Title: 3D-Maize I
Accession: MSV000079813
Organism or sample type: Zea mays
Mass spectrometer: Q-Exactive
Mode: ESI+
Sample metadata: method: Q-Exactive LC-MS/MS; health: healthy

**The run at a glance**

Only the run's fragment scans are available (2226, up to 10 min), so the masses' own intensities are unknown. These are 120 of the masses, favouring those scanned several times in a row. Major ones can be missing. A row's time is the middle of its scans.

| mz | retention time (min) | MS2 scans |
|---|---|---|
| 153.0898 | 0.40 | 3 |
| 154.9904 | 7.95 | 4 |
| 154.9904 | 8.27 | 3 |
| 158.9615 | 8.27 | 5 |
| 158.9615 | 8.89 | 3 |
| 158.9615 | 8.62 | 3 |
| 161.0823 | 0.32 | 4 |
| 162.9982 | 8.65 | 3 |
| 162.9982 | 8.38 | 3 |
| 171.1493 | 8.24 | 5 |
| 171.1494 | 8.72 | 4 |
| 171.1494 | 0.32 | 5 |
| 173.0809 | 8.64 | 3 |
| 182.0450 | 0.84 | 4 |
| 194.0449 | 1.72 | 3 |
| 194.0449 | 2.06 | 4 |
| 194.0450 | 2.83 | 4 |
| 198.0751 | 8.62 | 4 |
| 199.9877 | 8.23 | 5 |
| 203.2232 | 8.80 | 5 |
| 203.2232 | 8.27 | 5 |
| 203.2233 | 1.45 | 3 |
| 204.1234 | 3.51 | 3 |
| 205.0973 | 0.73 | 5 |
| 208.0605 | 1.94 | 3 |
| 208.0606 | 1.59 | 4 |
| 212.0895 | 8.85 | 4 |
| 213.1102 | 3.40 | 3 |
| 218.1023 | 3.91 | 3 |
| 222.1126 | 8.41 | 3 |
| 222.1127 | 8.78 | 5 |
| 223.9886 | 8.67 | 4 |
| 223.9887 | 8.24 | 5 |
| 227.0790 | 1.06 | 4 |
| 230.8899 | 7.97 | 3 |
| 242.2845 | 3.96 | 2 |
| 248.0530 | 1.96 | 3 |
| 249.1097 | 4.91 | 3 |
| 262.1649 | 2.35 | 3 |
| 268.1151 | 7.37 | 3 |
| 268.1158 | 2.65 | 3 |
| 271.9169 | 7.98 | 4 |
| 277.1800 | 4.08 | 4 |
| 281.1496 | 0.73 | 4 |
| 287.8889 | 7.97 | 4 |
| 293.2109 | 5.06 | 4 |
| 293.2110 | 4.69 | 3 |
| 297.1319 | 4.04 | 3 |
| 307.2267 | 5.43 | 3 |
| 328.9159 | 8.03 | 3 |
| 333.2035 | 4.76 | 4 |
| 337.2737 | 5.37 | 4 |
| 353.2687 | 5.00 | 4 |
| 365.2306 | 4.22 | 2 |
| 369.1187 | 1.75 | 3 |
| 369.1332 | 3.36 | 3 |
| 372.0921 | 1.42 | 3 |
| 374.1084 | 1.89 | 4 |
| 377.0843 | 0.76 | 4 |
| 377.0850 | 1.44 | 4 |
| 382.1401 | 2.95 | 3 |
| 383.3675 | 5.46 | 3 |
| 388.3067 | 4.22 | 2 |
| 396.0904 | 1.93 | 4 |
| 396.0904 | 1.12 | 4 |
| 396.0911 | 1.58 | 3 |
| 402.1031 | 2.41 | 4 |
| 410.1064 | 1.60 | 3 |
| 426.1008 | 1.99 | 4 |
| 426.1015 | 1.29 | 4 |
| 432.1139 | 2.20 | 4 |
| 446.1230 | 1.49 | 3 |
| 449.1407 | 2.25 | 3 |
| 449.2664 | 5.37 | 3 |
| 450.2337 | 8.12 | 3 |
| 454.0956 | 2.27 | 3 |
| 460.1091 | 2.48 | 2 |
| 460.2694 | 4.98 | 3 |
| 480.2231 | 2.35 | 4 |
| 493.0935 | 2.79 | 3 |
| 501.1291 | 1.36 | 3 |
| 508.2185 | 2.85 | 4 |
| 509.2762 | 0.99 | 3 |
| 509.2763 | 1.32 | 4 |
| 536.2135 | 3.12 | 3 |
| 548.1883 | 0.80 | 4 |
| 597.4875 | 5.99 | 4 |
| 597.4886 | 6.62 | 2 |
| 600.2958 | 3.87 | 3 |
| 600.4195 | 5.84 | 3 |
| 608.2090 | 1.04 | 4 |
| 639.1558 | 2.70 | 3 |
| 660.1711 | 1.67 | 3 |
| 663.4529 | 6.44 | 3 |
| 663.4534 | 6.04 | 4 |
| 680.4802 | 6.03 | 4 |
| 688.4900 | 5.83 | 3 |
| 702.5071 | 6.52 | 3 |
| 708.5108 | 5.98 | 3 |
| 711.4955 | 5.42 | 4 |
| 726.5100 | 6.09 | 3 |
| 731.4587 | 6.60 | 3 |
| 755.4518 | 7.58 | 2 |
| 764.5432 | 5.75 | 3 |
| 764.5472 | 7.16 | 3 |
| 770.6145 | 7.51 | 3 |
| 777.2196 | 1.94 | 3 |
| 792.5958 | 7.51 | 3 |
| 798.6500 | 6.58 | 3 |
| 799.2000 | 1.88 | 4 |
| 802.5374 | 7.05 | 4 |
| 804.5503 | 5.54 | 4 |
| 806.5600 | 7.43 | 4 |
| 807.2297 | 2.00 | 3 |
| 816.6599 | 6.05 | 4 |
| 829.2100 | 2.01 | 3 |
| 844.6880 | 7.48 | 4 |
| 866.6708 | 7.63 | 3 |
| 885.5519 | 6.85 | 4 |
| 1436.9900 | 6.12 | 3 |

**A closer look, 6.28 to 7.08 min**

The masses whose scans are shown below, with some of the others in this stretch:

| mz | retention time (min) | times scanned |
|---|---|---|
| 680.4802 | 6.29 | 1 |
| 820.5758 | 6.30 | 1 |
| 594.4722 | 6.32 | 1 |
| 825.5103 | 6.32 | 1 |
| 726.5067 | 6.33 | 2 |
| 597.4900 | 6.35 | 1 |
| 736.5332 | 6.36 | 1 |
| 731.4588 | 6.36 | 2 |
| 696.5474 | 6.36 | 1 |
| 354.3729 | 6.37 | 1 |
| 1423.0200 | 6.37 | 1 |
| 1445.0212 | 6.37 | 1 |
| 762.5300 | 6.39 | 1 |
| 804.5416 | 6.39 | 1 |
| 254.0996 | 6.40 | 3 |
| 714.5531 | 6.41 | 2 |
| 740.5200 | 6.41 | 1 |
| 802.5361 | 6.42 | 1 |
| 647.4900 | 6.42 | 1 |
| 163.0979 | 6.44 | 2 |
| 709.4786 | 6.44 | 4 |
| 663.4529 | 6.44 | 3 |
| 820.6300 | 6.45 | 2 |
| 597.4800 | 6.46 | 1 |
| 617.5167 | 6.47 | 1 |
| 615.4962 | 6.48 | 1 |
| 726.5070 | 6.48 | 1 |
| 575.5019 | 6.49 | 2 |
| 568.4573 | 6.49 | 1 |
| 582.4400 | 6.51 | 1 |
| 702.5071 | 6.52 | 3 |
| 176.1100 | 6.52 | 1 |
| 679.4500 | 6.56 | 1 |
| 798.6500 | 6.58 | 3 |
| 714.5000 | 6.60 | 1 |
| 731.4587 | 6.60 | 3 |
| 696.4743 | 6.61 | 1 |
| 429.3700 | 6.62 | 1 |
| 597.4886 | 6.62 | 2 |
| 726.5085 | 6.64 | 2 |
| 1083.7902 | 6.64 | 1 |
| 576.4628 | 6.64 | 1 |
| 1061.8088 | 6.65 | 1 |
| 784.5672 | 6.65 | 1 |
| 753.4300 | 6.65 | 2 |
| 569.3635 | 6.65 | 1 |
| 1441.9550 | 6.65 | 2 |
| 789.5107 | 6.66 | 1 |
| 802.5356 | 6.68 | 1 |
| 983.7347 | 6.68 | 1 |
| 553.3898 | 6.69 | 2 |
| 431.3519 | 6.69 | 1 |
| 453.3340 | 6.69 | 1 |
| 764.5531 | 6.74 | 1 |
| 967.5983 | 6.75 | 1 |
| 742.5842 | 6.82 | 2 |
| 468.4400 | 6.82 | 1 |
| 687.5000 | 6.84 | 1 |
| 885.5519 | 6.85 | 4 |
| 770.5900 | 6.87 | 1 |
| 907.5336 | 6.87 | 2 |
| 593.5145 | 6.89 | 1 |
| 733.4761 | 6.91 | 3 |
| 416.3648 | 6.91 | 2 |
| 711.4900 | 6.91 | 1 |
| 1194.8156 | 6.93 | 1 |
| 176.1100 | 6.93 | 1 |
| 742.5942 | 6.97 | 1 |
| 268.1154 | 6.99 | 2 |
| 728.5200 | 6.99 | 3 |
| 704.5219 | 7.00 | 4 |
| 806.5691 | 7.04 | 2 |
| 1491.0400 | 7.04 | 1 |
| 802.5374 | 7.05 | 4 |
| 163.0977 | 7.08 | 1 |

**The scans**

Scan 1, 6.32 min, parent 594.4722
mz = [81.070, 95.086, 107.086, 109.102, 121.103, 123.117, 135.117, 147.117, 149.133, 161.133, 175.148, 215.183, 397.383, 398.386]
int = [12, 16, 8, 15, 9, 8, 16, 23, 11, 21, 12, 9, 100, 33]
Tentatively Daucosterol, CCC(CCC(C)C1CCC2C3CC=C4CC(OC5OC(CO)C(O)C(O)C5O)CCC4(C)C3CCC12C)C(C)C or a related isomer (C35H60O6, [M+NH4]+).
Annotated peaks:
  81.070 C6H9+
  95.086 C7H11+
  107.086 C8H11+
  109.102 C8H13+
  123.117 C9H15+
  135.117 C10H15+
  147.117 C11H15+
  149.133 C11H17+
  161.133 C12H17+
  175.148 C13H19+
  397.383 C29H49+ loss of C6H15NO6

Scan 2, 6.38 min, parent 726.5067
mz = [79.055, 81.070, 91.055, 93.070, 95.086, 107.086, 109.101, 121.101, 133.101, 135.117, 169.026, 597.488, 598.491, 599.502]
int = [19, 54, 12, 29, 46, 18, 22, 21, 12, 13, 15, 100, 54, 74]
Composition C40H73NO8P+; not identified further. Class: Glycerophospholipids.
Annotated peaks:
  79.055 C6H7+
  81.070 C6H9+
  91.055 C7H7+
  93.070 C7H9+
  95.086 C7H11+
  107.086 C8H11+
  109.101 C8H13+
  121.101 C9H13+
  133.101 C10H13+
  135.117 C10H15+
  169.026 C4H10O5P+

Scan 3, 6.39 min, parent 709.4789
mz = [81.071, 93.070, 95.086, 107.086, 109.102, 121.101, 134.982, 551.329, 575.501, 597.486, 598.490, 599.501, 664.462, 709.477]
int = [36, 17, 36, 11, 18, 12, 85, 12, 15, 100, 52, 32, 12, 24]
C38H71NaO8P+; most likely C38H71O8P as [M+Na]+. No structure assigned.
Annotated peaks:
  81.071 C6H9+
  93.070 C7H9+
  95.086 C7H11+
  107.086 C8H11+
  109.102 C8H13+
  121.101 C9H13+
  134.982 CH5NaO4P+
  575.501 C35H68NaO4+ loss of C3H3O4P
  599.501 C37H68NaO4+ loss of CH3O4P
  709.477 C38H71NaO8P+ (precursor)

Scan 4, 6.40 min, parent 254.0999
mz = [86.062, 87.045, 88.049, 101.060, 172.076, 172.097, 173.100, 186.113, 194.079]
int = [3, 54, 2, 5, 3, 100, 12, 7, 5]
[M+Na]+ of C10H17NO5; best candidate, uncertain: 2-[acetyl(2-acetyloxyethyl)amino]ethyl acetate, CC(=O)OCCN(CCOC(C)=O)C(C)=O.
Chance of each structure for C10H17NO5 [M+Na]+:
  2-[acetyl(2-acetyloxyethyl)amino]ethyl acetate, CC(=O)OCCN(CCOC(C)=O)C(C)=O 65%
  other 35%
Annotated peaks:
  87.045 C4H7O2+ loss of C6H10NNaO3
  101.060 C5H9O2+ loss of C5H8NNaO3
  172.097 C8H14NO3+ loss of C2H3NaO2
  186.113 C9H16NO3+ loss of CHNaO2
  194.079 C8H13NNaO3+ loss of C2H4O2

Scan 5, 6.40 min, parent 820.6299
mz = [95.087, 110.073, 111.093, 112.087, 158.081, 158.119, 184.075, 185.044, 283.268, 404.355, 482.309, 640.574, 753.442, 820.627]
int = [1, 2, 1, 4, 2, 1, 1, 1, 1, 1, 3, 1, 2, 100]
Composition C46H87NNaO9+; not identified further. Another ion of the same compound would help confirm this.

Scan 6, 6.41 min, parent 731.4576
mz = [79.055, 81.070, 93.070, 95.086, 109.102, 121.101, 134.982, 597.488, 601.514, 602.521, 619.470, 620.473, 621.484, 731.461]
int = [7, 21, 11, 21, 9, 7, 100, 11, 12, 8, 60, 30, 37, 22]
Fragments with one fitting formula: 121.101 C9H13+, 109.102 C8H13+, 95.086 C7H11+, 93.070 C7H9+, 81.070 C6H9+, 79.055 C6H7+.

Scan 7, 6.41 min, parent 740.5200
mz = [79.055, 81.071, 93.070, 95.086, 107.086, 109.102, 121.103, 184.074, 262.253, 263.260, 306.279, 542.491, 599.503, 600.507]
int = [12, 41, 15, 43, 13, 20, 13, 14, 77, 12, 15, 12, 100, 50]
Composition C41H75NO8P+; not identified further. Class: Glycerophospholipids. A better scan would help confirm this.
Annotated peaks:
  79.055 C6H7+
  81.071 C6H9+
  93.070 C7H9+
  95.086 C7H11+
  107.086 C8H11+
  109.102 C8H13+
  184.074 C5H15NO4P+
  262.253 C18H32N+
  306.279 C20H36NO+
  599.503 C39H67O4+ loss of C2H8NO4P

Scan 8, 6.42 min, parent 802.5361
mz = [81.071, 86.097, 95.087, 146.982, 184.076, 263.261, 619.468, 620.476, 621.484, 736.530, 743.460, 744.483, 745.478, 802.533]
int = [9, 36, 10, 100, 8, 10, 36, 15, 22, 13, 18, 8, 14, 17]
Likely the lipid PC 36:5 (C44H78NO8P, [M+Na]+). Another ion of the same compound would help confirm this.
Annotated peaks:
  86.097 C5H12N+
  146.982 C2H5NaO4P+
  184.076 C12H10NO+
  619.468 C32H69NaO7P+ loss of C12H9NO
  745.478 C41H71NaO8P+ loss of C3H7N
  802.533 C44H78NNaO8P+ (precursor)

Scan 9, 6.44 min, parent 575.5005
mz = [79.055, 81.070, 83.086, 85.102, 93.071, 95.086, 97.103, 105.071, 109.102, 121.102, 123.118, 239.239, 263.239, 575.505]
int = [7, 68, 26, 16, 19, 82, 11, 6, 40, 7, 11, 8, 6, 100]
Fragments with one fitting formula: 109.102 C8H13+, 95.086 C7H11+, 83.086 C6H11+, 81.070 C6H9+.

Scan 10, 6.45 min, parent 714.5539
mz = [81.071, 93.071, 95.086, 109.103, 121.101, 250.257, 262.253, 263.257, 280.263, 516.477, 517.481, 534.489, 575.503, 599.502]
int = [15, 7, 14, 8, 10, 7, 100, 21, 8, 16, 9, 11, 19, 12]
A weak lead: HexCer 34:2;O3, C40H75NO9, [M+H]+.
Annotated peaks:
  81.071 C6H9+
  93.071 C7H9+
  95.086 C7H11+
  121.101 C9H13+
  262.253 C18H32N+
  280.263 C18H34NO+
  534.489 C34H64NO3+ loss of C6H12O6
  575.503 C37H67O4+ loss of C3H9NO5

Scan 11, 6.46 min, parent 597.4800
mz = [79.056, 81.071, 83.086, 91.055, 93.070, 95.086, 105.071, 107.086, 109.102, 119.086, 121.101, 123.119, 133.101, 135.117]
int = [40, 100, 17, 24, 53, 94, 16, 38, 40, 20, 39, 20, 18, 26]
Fragments with one fitting formula: 135.117 C10H15+, 133.101 C10H13+, 121.101 C9H13+, 119.086 C9H11+, 109.102 C8H13+, 107.086 C8H11+, 95.086 C7H11+, 93.070 C7H9+, 91.055 C7H7+, 83.086 C6H11+, 81.071 C6H9+. Often a marker: 91.055 (benzyl or tropylium); isomers are possible.

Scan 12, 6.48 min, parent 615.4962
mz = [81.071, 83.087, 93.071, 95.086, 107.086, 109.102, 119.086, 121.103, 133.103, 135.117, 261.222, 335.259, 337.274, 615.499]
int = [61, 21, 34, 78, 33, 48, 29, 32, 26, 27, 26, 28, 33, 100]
C39H67O5+; most likely C39H66O5 as [M+H]+. No structure assigned.

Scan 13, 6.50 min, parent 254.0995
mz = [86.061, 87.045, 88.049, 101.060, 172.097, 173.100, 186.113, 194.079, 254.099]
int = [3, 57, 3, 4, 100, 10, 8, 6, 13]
[M+Na]+ of C10H17NO5; best candidate, uncertain: 2-[acetyl(2-acetyloxyethyl)amino]ethyl acetate, CC(=O)OCCN(CCOC(C)=O)C(C)=O.
Chance of each structure for C10H17NO5 [M+Na]+:
  2-[acetyl(2-acetyloxyethyl)amino]ethyl acetate, CC(=O)OCCN(CCOC(C)=O)C(C)=O 65%
  other 35%
Annotated peaks:
  87.045 C4H7O2+ loss of C6H10NNaO3
  101.060 C5H9O2+ loss of C5H8NNaO3
  172.097 C8H14NO3+ loss of C2H3NaO2
  186.113 C9H16NO3+ loss of CHNaO2
  194.079 C8H13NNaO3+ loss of C2H4O2
  254.099 C10H17NNaO5+ (precursor)

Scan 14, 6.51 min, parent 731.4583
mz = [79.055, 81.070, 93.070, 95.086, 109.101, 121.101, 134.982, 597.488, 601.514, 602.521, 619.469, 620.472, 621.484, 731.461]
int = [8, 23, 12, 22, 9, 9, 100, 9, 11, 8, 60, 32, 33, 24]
Fragments with one fitting formula: 121.101 C9H13+, 109.101 C8H13+, 95.086 C7H11+, 93.070 C7H9+, 81.070 C6H9+, 79.055 C6H7+.

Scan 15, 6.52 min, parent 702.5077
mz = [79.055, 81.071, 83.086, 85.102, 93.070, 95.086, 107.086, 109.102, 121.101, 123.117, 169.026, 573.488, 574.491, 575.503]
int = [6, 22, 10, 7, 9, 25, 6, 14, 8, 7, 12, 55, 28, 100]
Ion formula probably C38H73NO8P+.
Chance of each structure for C38H69O8P [M+NH4]+:
  CCC=CCC=CCC=CCCCCCCCC(=O)OC(COC(=O)CCCCCCCCCCCCCCC)COP(=O)(O)OC 13%
  other 87%
Annotated peaks:
  79.055 C6H7+
  81.071 C6H9+
  83.086 C6H11+
  85.102 C6H13+
  93.070 C7H9+
  95.086 C7H11+
  107.086 C8H11+
  109.102 C8H13+
  121.101 C9H13+
  123.117 C9H15+
  169.026 C4H10O5P+
  573.488 C37H65O4+
  575.503 C37H67O4+ loss of CH6NO4P

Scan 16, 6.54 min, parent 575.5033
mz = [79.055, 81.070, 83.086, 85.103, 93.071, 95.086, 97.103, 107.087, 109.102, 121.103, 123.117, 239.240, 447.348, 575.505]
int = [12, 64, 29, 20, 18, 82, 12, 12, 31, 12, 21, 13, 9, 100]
Ion formula probably C37H67O4+. The call may need more than this one scan.
Annotated peaks:
  79.055 C6H7+
  81.070 C6H9+
  83.086 C6H11+
  95.086 C7H11+
  109.102 C8H13+
  123.117 C9H15+
  447.348 C28H47O4+ loss of C9H20
  575.505 C37H67O4+ (precursor)

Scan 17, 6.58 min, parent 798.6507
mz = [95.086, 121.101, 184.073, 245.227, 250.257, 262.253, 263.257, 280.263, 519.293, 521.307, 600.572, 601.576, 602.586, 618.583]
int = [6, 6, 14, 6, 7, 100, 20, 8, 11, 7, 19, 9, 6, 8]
A weak lead: HexCer 40:2;O3, C46H87NO9, [M+H]+.
Annotated peaks:
  95.086 C7H11+
  121.101 C9H13+
  245.227 C18H29+
  262.253 C18H32N+
  600.572 C40H74NO2+ loss of C6H14O7
  618.583 C40H76NO3+ loss of C6H12O6

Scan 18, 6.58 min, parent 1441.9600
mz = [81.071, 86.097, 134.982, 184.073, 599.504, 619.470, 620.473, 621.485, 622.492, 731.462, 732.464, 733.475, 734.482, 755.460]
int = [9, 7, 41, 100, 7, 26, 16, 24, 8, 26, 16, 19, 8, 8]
Fragments with one fitting formula: 86.097 C5H12N+, 81.071 C6H9+.

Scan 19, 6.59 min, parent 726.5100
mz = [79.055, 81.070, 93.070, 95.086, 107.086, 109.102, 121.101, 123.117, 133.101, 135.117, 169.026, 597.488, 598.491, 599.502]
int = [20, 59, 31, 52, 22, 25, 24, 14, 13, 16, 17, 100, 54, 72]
Composition C40H73NO8P+; not identified further.
Annotated peaks:
  79.055 C6H7+
  81.070 C6H9+
  93.070 C7H9+
  95.086 C7H11+
  107.086 C8H11+
  109.102 C8H13+
  121.101 C9H13+
  123.117 C9H15+
  133.101 C10H13+
  135.117 C10H15+
  169.026 C4H10O5P+

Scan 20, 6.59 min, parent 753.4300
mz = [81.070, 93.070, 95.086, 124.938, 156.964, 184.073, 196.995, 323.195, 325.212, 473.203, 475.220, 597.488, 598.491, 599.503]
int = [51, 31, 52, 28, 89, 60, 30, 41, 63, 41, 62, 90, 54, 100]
Fragments with one fitting formula: 95.086 C7H11+, 93.070 C7H9+, 81.070 C6H9+.

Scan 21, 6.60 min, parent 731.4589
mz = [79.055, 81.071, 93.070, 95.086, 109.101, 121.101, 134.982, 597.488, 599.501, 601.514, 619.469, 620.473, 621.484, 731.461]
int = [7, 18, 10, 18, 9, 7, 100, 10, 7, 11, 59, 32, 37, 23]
Fragments with one fitting formula: 121.101 C9H13+, 109.101 C8H13+, 95.086 C7H11+, 93.070 C7H9+, 81.071 C6H9+, 79.055 C6H7+.

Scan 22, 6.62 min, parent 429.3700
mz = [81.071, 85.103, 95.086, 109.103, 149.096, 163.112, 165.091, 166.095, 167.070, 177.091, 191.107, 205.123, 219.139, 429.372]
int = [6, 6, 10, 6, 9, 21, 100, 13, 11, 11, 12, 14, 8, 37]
Tentative formulas, best first: C24H49N2O4+ 0.29. Fragments with one fitting formula: 95.086 C7H11+.

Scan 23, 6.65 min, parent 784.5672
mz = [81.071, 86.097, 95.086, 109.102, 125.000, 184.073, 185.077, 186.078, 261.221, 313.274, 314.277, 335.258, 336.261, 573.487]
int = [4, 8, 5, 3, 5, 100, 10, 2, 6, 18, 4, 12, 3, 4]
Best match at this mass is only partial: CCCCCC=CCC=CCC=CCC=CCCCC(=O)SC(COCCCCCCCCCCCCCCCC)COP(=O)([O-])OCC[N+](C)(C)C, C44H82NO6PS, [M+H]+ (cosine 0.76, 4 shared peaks). Fragments with one fitting formula: 86.097 C5H12N+.

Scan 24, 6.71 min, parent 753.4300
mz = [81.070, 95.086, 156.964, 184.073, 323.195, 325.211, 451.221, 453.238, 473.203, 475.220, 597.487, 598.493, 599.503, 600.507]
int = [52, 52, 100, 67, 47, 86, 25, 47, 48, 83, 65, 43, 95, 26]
Fragments with one fitting formula: 95.086 C7H11+, 81.070 C6H9+.

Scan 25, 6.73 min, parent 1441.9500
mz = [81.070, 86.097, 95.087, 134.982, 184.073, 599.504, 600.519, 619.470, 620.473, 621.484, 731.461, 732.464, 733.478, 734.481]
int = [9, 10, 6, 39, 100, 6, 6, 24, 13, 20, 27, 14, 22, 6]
Fragments with one fitting formula: 86.097 C5H12N+, 81.070 C6H9+.

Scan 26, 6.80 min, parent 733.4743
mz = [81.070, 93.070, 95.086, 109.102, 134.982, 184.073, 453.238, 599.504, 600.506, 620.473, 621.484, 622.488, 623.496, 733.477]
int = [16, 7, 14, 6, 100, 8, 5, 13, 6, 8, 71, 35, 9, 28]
Fragments with one fitting formula: 109.102 C8H13+, 95.086 C7H11+, 93.070 C7H9+, 81.070 C6H9+.

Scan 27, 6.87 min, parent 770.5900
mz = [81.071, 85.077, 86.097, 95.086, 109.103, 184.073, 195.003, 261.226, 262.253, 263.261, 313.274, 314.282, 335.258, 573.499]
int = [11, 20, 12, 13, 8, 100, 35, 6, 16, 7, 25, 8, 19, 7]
Fragments with one fitting formula: 95.086 C7H11+, 86.097 C5H12N+, 85.077 C4H9N2+, 81.071 C6H9+.

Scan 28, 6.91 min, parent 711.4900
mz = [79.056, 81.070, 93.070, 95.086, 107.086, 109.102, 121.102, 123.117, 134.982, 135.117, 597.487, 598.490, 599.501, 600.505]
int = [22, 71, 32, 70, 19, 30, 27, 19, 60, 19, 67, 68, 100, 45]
Fragments with one fitting formula: 135.117 C10H15+, 123.117 C9H15+, 121.102 C9H13+, 109.102 C8H13+, 107.086 C8H11+, 95.086 C7H11+, 93.070 C7H9+, 81.070 C6H9+.

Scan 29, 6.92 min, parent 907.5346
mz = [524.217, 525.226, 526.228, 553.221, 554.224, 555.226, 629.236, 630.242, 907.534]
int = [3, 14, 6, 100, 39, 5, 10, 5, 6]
Ion formula probably C55H72N4NaO6+.
Chance of each structure for C55H72N4O6 [M+Na]+:
  Pheophytin-b, C=Cc1c(C)c2cc3nc(c4c5[nH]c(cc6nc(cc1[nH]2)C(C=O)=C6CC)c(C)c5C(=O)C4C(=O)OC)C(CCC(=O)OCC=C(C)CCCC(C)CCCC(C)CCCC(C)C)C3C 13%
  other 87%
Annotated peaks:
  553.221 C33H30N4NaO3+
  629.236 C35H34N4NaO6+
  907.534 C55H72N4NaO6+ (precursor)

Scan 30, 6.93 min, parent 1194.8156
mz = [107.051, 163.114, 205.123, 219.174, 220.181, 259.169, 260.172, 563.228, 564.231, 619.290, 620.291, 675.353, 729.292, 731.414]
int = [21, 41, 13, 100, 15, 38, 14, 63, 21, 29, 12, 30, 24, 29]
Ion formula probably C73H112NO12+. Another ion of the same compound would help confirm this.

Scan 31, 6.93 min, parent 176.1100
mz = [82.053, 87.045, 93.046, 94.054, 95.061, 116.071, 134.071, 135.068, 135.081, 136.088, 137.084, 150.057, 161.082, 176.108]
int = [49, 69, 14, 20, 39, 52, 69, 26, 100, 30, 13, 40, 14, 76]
Ion formula probably C11H14NO+.

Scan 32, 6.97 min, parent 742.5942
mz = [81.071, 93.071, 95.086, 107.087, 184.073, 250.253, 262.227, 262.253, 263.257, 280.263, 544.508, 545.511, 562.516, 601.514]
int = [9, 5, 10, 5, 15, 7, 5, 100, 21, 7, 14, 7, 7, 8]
Fragments with one fitting formula: 95.086 C7H11+, 81.071 C6H9+.

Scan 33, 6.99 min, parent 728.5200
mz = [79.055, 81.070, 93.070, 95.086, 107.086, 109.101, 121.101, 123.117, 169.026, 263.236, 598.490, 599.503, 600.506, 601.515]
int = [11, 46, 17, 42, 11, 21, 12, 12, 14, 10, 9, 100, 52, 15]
Ion formula probably C40H75NO8P+.
Annotated peaks:
  79.055 C6H7+
  81.070 C6H9+
  93.070 C7H9+
  95.086 C7H11+
  107.086 C8H11+
  109.101 C8H13+
  121.101 C9H13+
  123.117 C9H15+
  169.026 C4H10O5P+

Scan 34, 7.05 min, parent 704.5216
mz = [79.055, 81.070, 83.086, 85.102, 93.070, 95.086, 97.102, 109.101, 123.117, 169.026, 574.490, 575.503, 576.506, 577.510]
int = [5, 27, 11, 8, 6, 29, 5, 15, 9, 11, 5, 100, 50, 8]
Composition C38H75NO8P+; not identified further.
Annotated peaks:
  79.055 C6H7+
  81.070 C6H9+
  83.086 C6H11+
  85.102 C6H13+
  93.070 C7H9+
  95.086 C7H11+
  97.102 C7H13+
  109.101 C8H13+
  123.117 C9H15+
  169.026 C4H10O5P+

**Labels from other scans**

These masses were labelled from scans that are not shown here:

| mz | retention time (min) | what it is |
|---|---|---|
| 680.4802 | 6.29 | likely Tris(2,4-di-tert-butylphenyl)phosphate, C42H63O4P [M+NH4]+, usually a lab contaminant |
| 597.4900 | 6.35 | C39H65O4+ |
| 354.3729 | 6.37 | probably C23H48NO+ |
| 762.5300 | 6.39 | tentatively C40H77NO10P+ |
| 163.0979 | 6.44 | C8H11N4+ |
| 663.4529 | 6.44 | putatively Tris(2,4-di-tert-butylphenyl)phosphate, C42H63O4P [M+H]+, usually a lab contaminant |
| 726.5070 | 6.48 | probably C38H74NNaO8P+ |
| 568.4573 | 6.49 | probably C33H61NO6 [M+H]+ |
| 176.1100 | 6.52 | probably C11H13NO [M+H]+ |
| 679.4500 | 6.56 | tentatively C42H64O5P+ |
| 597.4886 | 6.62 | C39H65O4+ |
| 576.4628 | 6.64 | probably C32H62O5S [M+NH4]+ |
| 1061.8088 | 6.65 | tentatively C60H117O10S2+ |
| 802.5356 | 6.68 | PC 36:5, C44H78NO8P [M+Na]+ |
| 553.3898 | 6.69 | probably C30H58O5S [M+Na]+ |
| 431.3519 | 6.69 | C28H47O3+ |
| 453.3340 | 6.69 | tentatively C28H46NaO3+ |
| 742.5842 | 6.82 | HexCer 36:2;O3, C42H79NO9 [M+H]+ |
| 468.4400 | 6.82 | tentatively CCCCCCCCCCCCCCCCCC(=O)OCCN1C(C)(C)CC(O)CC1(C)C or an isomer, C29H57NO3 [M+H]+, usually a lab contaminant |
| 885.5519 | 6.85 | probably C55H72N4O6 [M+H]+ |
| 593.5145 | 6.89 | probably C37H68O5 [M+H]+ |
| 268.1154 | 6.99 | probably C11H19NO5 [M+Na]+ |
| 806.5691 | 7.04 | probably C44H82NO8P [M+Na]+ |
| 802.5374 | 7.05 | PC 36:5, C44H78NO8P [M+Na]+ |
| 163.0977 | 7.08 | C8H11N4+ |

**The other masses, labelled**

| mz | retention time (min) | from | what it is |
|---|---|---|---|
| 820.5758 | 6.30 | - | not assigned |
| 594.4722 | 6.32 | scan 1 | tentatively Daucosterol or an isomer, C35H60O6 [M+NH4]+ |
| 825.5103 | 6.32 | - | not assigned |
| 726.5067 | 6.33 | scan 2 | C40H73NO8P+ |
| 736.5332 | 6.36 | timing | probably [M+Na]+ of the molecule that gives 714.5531 (tentatively HexCer 34:2;O3) |
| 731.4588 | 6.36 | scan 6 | not assigned |
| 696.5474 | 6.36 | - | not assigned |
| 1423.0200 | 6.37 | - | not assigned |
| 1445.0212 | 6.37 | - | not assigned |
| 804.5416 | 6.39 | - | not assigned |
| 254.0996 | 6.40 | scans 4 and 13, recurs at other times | tentatively 2-[acetyl(2-acetyloxyethyl)amino]ethyl acetate, C10H17NO5 [M+Na]+, usually a lab contaminant (perhaps background, or a peak's tail) |
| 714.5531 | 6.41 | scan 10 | tentatively HexCer 34:2;O3, C40H75NO9 [M+H]+ |
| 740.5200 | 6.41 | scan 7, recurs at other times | probably C41H75NO8P+ (perhaps background, or a peak's tail) |
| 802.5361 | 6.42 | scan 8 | likely PC 36:5, C44H78NO8P [M+Na]+ |
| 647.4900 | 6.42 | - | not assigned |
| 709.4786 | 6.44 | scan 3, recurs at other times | probably C38H71O8P [M+Na]+ (perhaps background, or a peak's tail) |
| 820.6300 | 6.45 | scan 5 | probably C46H87NNaO9+ |
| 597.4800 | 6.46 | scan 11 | not assigned |
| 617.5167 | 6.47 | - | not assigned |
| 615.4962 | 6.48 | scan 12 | probably C39H66O5 [M+H]+ |
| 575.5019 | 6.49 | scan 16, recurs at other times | tentatively C37H67O4+ (perhaps background, or a peak's tail) |
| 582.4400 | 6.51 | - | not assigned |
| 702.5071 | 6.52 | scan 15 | tentatively C38H73NO8P+ |
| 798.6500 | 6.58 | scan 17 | tentatively HexCer 40:2;O3, C46H87NO9 [M+H]+ |
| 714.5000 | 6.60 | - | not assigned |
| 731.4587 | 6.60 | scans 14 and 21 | not assigned |
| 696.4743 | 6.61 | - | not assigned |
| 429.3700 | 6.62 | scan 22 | not assigned |
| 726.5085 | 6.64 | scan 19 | C40H73NO8P+ |
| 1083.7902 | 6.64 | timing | probably [2M+Na]+ of the molecule that gives 553.3898 (C30H58O5S) |
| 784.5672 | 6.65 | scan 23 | not assigned |
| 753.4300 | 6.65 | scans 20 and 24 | not assigned |
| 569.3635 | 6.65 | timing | probably [M+K]+ of the molecule that gives 553.3898 (C30H58O5S) |
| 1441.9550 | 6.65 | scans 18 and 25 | not assigned |
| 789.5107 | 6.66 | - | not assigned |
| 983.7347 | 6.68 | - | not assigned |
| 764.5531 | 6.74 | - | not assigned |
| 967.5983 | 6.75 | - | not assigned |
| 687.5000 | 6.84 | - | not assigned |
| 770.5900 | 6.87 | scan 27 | not assigned |
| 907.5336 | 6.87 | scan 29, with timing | probably [M+Na]+ of the molecule that gives 885.5519 (C55H72N4O6) |
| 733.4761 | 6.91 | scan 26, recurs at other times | not assigned (perhaps background, or a peak's tail) |
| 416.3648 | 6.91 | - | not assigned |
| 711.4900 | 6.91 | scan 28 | not assigned |
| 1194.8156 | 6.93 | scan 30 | tentatively C73H112NO12+ |
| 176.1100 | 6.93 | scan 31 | tentatively C11H14NO+ |
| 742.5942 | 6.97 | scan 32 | not assigned |
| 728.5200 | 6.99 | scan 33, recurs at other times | tentatively C40H75NO8P+ (perhaps background, or a peak's tail) |
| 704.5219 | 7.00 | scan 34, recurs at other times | C38H75NO8P+ (perhaps background, or a peak's tail) |
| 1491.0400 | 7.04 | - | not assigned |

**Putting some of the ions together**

- At 6.41 min, 2 masses probably come from one molecule, tentatively HexCer 34:2;O3 (C40H75NO9): 714.5531 [M+H]+ and 736.5332 [M+Na]+.
- At 6.69 min, 3 masses probably come from one molecule, C30H58O5S: 553.3898 [M+Na]+, 569.3635 [M+K]+ and 1083.7902 [2M+Na]+.
- At 6.85 min, 2 masses probably come from one molecule, C55H72N4O6: 885.5519 [M+H]+ and 907.5336 [M+Na]+.